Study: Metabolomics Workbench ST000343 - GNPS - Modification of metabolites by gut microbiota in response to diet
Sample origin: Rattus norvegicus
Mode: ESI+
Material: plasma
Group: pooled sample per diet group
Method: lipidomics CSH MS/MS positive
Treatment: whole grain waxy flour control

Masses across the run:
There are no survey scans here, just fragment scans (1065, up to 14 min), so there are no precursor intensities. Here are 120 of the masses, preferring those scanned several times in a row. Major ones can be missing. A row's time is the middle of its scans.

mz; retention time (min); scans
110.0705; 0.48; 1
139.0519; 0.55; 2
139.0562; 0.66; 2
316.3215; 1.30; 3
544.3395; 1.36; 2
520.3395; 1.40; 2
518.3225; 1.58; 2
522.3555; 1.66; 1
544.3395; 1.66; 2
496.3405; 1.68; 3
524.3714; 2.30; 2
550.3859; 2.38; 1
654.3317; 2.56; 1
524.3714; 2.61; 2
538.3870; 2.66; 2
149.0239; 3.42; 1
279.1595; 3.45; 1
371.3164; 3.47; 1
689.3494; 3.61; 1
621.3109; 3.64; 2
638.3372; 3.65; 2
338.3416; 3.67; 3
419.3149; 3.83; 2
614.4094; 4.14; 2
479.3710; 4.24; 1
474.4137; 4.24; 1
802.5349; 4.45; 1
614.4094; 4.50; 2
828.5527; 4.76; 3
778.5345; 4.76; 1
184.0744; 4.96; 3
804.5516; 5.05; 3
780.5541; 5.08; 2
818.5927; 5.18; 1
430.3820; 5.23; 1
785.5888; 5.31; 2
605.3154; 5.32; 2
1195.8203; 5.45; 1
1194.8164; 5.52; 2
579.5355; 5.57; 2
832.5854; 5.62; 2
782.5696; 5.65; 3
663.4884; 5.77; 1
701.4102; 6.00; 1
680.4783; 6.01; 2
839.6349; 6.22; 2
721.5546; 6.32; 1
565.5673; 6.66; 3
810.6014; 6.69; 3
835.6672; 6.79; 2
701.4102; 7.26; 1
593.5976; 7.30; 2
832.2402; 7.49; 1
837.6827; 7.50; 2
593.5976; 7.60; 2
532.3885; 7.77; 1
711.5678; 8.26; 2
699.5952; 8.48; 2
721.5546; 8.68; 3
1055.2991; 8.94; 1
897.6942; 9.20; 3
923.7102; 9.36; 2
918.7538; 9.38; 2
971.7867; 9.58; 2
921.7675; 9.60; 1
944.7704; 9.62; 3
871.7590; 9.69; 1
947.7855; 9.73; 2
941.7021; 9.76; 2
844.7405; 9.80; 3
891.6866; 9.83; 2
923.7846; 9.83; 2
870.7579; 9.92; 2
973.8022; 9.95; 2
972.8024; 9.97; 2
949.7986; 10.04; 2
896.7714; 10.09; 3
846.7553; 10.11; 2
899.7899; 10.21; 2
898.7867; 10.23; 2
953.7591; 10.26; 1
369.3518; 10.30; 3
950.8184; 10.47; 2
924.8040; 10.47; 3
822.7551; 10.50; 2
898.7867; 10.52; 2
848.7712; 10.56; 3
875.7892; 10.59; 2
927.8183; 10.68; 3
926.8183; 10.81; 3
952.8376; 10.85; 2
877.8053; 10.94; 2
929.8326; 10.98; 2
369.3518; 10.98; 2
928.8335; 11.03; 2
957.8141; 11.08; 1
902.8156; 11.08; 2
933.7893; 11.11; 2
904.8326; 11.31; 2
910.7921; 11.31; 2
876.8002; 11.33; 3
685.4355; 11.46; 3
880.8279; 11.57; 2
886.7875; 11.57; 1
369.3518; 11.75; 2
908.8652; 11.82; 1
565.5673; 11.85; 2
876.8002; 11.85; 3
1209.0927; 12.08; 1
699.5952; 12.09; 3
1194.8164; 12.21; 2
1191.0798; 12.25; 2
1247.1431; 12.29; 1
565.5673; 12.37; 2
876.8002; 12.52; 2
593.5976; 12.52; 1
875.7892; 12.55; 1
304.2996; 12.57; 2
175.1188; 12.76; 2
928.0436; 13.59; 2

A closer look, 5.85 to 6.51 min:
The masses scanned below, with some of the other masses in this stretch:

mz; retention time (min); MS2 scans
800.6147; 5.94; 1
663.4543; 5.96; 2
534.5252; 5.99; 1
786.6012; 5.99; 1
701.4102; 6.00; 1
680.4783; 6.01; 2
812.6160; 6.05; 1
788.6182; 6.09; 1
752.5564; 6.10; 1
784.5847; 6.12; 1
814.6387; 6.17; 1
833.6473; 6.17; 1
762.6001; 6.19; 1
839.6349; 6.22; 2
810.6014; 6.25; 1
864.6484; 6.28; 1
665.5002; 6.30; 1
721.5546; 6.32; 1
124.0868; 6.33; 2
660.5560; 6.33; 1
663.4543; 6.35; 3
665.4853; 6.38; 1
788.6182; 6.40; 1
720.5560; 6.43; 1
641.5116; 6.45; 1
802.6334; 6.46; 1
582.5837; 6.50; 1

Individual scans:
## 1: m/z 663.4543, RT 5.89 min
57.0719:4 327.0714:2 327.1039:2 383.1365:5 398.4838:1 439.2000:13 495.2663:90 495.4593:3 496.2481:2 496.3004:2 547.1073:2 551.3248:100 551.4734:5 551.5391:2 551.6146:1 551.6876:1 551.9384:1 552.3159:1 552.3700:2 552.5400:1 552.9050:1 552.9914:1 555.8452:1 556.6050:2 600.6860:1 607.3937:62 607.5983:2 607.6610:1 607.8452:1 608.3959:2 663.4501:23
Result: Tris(2,4-di-tert-butylphenyl)phosphate, C42H63O4P, [M+H]+, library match (level 2). SMILES CC(C)(C)c1ccc(OP(=O)(Oc2ccc(C(C)(C)C)cc2C(C)(C)C)Oc2ccc(C(C)(C)C)cc2C(C)(C)C)c(C(C)(C)C)c1 A positional isomer or stereoisomer could give the same spectrum.
Assigned peaks: m/z 495.2663 C30H40O4P+; m/z 551.3248 C34H48O4P+; m/z 663.4501 precursor

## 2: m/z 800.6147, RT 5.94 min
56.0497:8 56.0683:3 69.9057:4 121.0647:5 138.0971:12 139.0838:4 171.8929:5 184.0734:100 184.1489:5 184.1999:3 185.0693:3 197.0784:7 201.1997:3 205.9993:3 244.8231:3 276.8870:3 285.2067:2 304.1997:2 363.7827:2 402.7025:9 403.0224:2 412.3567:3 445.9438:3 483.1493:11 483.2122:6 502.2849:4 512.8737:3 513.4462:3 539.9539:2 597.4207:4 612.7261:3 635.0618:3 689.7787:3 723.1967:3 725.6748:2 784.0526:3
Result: Tentative composition C45H87NO8P+. This scan alone may not settle the call.
Assigned peaks: m/z 56.0497 C3H6N+; m/z 121.0647 C8H9O+; m/z 184.0734 C5H15NO4P+

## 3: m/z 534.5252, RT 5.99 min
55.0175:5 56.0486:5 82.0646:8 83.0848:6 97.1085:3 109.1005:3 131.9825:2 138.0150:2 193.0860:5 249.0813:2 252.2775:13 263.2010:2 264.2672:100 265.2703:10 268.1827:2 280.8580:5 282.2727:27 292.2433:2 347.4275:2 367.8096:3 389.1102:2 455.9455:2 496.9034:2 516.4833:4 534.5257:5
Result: Level 3: Cer 18:1;O2/17:0 | C35H69NO3 | [M+H-H2O]+.
Assigned peaks: m/z 55.0175 C3H3O+; m/z 56.0486 C3H6N+; m/z 82.0646 C5H8N+; m/z 83.0848 C6H11+; m/z 264.2672 C18H34N+; m/z 534.5257 precursor

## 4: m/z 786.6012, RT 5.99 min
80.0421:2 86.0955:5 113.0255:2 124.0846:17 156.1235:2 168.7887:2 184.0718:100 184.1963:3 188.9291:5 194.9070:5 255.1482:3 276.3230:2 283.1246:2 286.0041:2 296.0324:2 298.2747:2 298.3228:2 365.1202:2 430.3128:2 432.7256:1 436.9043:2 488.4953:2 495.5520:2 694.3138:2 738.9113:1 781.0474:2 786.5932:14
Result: Level 3: PC 36:2 | C44H84NO8P | [M+H]+.
Assigned peaks: m/z 86.0955 C5H12N+; m/z 184.0718 C5H15NO4P+; m/z 786.5932 precursor

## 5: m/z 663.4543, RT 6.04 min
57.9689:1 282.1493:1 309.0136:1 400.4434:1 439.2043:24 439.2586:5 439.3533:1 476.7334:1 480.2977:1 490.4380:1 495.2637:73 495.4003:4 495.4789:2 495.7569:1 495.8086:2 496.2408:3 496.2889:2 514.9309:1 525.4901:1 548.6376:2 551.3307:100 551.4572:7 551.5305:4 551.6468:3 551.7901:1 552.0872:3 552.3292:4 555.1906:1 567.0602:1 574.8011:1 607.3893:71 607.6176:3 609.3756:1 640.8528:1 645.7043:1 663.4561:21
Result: Ion formula C42H64O4P+; adduct and structure open. This scan alone may not settle the call.
Assigned peaks: m/z 495.2637 C30H40O4P+; m/z 607.3893 C38H56O4P+ loss of C4H8; m/z 663.4561 precursor

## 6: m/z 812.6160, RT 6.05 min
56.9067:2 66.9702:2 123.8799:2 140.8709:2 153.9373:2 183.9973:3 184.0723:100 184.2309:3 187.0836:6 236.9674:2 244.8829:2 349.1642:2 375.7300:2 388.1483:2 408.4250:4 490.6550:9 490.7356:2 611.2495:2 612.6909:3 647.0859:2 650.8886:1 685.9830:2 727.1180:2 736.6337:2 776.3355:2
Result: Level 3: PC 38:3 | C46H86NO8P | [M+H]+. Only the total of carbons and double bonds is known.
Assigned peaks: m/z 184.0723 C5H15NO4P+

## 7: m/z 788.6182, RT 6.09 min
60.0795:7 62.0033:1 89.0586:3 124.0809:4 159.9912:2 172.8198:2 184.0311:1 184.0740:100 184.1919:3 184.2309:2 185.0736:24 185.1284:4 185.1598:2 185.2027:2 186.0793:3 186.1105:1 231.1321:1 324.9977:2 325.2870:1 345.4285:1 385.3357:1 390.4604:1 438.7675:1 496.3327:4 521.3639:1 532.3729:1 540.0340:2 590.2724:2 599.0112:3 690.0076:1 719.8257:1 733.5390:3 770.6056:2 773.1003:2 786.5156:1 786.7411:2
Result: phosphatidylcholine; PC 36:1; C44H86NO8P; [M+H]+.

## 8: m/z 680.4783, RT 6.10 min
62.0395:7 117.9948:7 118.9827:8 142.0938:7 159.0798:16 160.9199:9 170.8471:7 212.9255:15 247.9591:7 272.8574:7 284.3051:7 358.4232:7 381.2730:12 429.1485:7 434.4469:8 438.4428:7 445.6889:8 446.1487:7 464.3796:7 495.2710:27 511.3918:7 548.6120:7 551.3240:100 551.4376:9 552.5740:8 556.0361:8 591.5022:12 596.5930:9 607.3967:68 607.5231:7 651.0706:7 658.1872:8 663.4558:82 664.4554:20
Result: Tentative composition C42H67NO4P+. This scan alone may not settle the call.

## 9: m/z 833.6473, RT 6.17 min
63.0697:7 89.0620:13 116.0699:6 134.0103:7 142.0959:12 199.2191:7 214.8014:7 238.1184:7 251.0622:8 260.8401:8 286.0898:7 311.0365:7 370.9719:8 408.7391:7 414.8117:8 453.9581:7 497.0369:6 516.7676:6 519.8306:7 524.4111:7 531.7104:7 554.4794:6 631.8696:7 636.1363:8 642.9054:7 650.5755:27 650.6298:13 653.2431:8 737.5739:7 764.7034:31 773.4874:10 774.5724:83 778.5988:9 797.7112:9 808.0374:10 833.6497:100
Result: Tentative composition C47H91N2NaO6P+. This scan alone may not settle the call.
Assigned peaks: m/z 116.0699 C5H10NO2+; m/z 774.5724 C44H82NNaO6P+ loss of C3H9N; m/z 833.6497 precursor

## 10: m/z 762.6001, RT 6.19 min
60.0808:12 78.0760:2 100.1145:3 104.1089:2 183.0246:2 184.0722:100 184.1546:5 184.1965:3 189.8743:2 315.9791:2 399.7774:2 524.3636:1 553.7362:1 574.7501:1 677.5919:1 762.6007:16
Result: Fragments are those of a phosphatidylcholine. Mass fits PC 34:0, C42H84NO8P, as [M+H]+. Only the total of carbons and double bonds is known.
Assigned peaks: m/z 60.0808 C3H10N+; m/z 184.0722 C5H15NO4P+; m/z 762.6007 precursor

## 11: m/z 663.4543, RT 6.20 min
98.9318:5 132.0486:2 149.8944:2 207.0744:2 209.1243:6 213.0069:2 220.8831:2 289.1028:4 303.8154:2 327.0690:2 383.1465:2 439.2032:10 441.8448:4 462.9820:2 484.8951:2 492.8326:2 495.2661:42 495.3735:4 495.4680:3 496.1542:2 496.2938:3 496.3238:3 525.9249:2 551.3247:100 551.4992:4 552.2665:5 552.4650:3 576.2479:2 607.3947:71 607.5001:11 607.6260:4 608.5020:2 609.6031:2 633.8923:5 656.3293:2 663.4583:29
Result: Likely Tris(2,4-di-tert-butylphenyl)phosphate, CC(C)(C)c1ccc(OP(=O)(Oc2ccc(C(C)(C)C)cc2C(C)(C)C)Oc2ccc(C(C)(C)C)cc2C(C)(C)C)c(C(C)(C)C)c1 (C42H63O4P, [M+H]+). This scan alone may not settle the call.
Possible structures for C42H63O4P [M+H]+ (probability): Tris(2,4-di-tert-butylphenyl)phosphate, CC(C)(C)c1ccc(OP(=O)(Oc2ccc(C(C)(C)C)cc2C(C)(C)C)Oc2ccc(C(C)(C)C)cc2C(C)(C)C)c(C(C)(C)C)c1 74%; tris(3,5-ditert-butylphenyl) phosphate, CC(C)(C)c1cc(OP(=O)(Oc2cc(C(C)(C)C)cc(C(C)(C)C)c2)Oc2cc(C(C)(C)C)cc(C(C)(C)C)c2)cc(C(C)(C)C)c1 4%; none of these 22%
Assigned peaks: m/z 439.2032 C26H32O4P+; m/z 495.2661 C30H40O4P+; m/z 551.3247 C34H48O4P+; m/z 663.4583 precursor

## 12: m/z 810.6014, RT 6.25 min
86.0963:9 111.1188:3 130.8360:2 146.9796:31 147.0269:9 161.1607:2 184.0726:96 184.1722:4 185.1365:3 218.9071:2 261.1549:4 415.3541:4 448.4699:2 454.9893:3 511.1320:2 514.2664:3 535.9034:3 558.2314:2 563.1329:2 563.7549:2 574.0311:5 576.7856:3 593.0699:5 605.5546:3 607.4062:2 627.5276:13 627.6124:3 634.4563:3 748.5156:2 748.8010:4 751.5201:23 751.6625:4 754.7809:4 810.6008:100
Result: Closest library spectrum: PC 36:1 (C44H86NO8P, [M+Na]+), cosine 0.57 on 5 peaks; too weak to name it. No confident formula.

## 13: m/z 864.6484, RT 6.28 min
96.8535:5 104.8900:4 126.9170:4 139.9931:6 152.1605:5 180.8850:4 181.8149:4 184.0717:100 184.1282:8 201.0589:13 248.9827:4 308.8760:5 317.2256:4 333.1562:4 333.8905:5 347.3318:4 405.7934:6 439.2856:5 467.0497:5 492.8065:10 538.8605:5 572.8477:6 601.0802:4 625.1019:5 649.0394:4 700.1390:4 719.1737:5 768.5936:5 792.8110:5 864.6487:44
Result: Lipid: PC 42:5 (C50H90NO8P, [M+H]+). Only the total of carbons and double bonds is known.
Assigned peaks: m/z 317.2256 C24H29+; m/z 864.6487 precursor

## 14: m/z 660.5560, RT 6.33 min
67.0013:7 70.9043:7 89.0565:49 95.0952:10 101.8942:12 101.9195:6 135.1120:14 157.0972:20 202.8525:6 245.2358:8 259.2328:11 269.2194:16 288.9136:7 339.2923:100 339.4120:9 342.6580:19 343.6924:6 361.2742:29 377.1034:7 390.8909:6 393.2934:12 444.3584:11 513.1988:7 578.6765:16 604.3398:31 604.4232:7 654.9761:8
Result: Tentative composition C41H74NO5+. Some main peaks are unassigned, so the spectrum may be mixed.

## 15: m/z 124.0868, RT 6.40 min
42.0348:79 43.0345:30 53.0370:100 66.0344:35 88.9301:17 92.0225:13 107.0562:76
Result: Likely formula C6H9N3 ([M+H]+, ion C6H10N3+). Some main peaks are unassigned, so the spectrum may be mixed.

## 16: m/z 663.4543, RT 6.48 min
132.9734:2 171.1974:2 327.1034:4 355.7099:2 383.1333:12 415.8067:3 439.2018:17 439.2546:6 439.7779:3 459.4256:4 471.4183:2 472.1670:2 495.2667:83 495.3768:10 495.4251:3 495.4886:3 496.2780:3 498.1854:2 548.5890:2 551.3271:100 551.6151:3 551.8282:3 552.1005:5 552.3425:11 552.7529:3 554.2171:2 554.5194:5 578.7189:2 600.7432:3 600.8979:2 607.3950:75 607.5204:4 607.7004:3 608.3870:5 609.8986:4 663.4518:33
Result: Ion formula C42H64O4P+; adduct and structure open. This scan alone may not settle the call.

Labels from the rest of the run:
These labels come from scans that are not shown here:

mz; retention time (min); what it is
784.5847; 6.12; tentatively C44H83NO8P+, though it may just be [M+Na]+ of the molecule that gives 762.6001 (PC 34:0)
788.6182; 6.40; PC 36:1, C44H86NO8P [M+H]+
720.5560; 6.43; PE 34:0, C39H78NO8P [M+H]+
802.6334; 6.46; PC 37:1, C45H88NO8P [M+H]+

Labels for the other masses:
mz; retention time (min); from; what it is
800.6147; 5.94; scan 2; tentatively C45H87NO8P+
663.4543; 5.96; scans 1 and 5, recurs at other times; putatively Tris(2,4-di-tert-butylphenyl)phosphate, C42H63O4P [M+H]+, usually a lab contaminant (perhaps background, or a peak's tail)
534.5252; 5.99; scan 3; Cer 18:1;O2/17:0, C35H69NO3 [M+H-H2O]+
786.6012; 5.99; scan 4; PC 36:2, C44H84NO8P [M+H]+
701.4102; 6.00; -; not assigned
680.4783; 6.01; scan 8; tentatively C42H67NO4P+
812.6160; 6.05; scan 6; PC 38:3, C46H86NO8P [M+H]+
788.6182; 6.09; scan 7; PC 36:1, C44H86NO8P [M+H]+
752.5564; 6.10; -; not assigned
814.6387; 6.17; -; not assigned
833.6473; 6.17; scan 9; tentatively C47H91N2NaO6P+
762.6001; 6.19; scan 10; PC 34:0, C42H84NO8P [M+H]+
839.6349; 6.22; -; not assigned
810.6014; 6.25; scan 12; not assigned
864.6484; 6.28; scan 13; PC 42:5, C50H90NO8P [M+H]+
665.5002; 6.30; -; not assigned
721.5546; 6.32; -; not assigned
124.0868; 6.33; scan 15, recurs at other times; probably C6H9N3 [M+H]+ (the spectrum may be mixed) (perhaps background, or a peak's tail)
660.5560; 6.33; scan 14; tentatively C41H74NO5+ (the spectrum may be mixed)
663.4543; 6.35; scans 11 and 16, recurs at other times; likely Tris(2,4-di-tert-butylphenyl)phosphate, C42H63O4P [M+H]+, usually a lab contaminant (perhaps background, or a peak's tail)
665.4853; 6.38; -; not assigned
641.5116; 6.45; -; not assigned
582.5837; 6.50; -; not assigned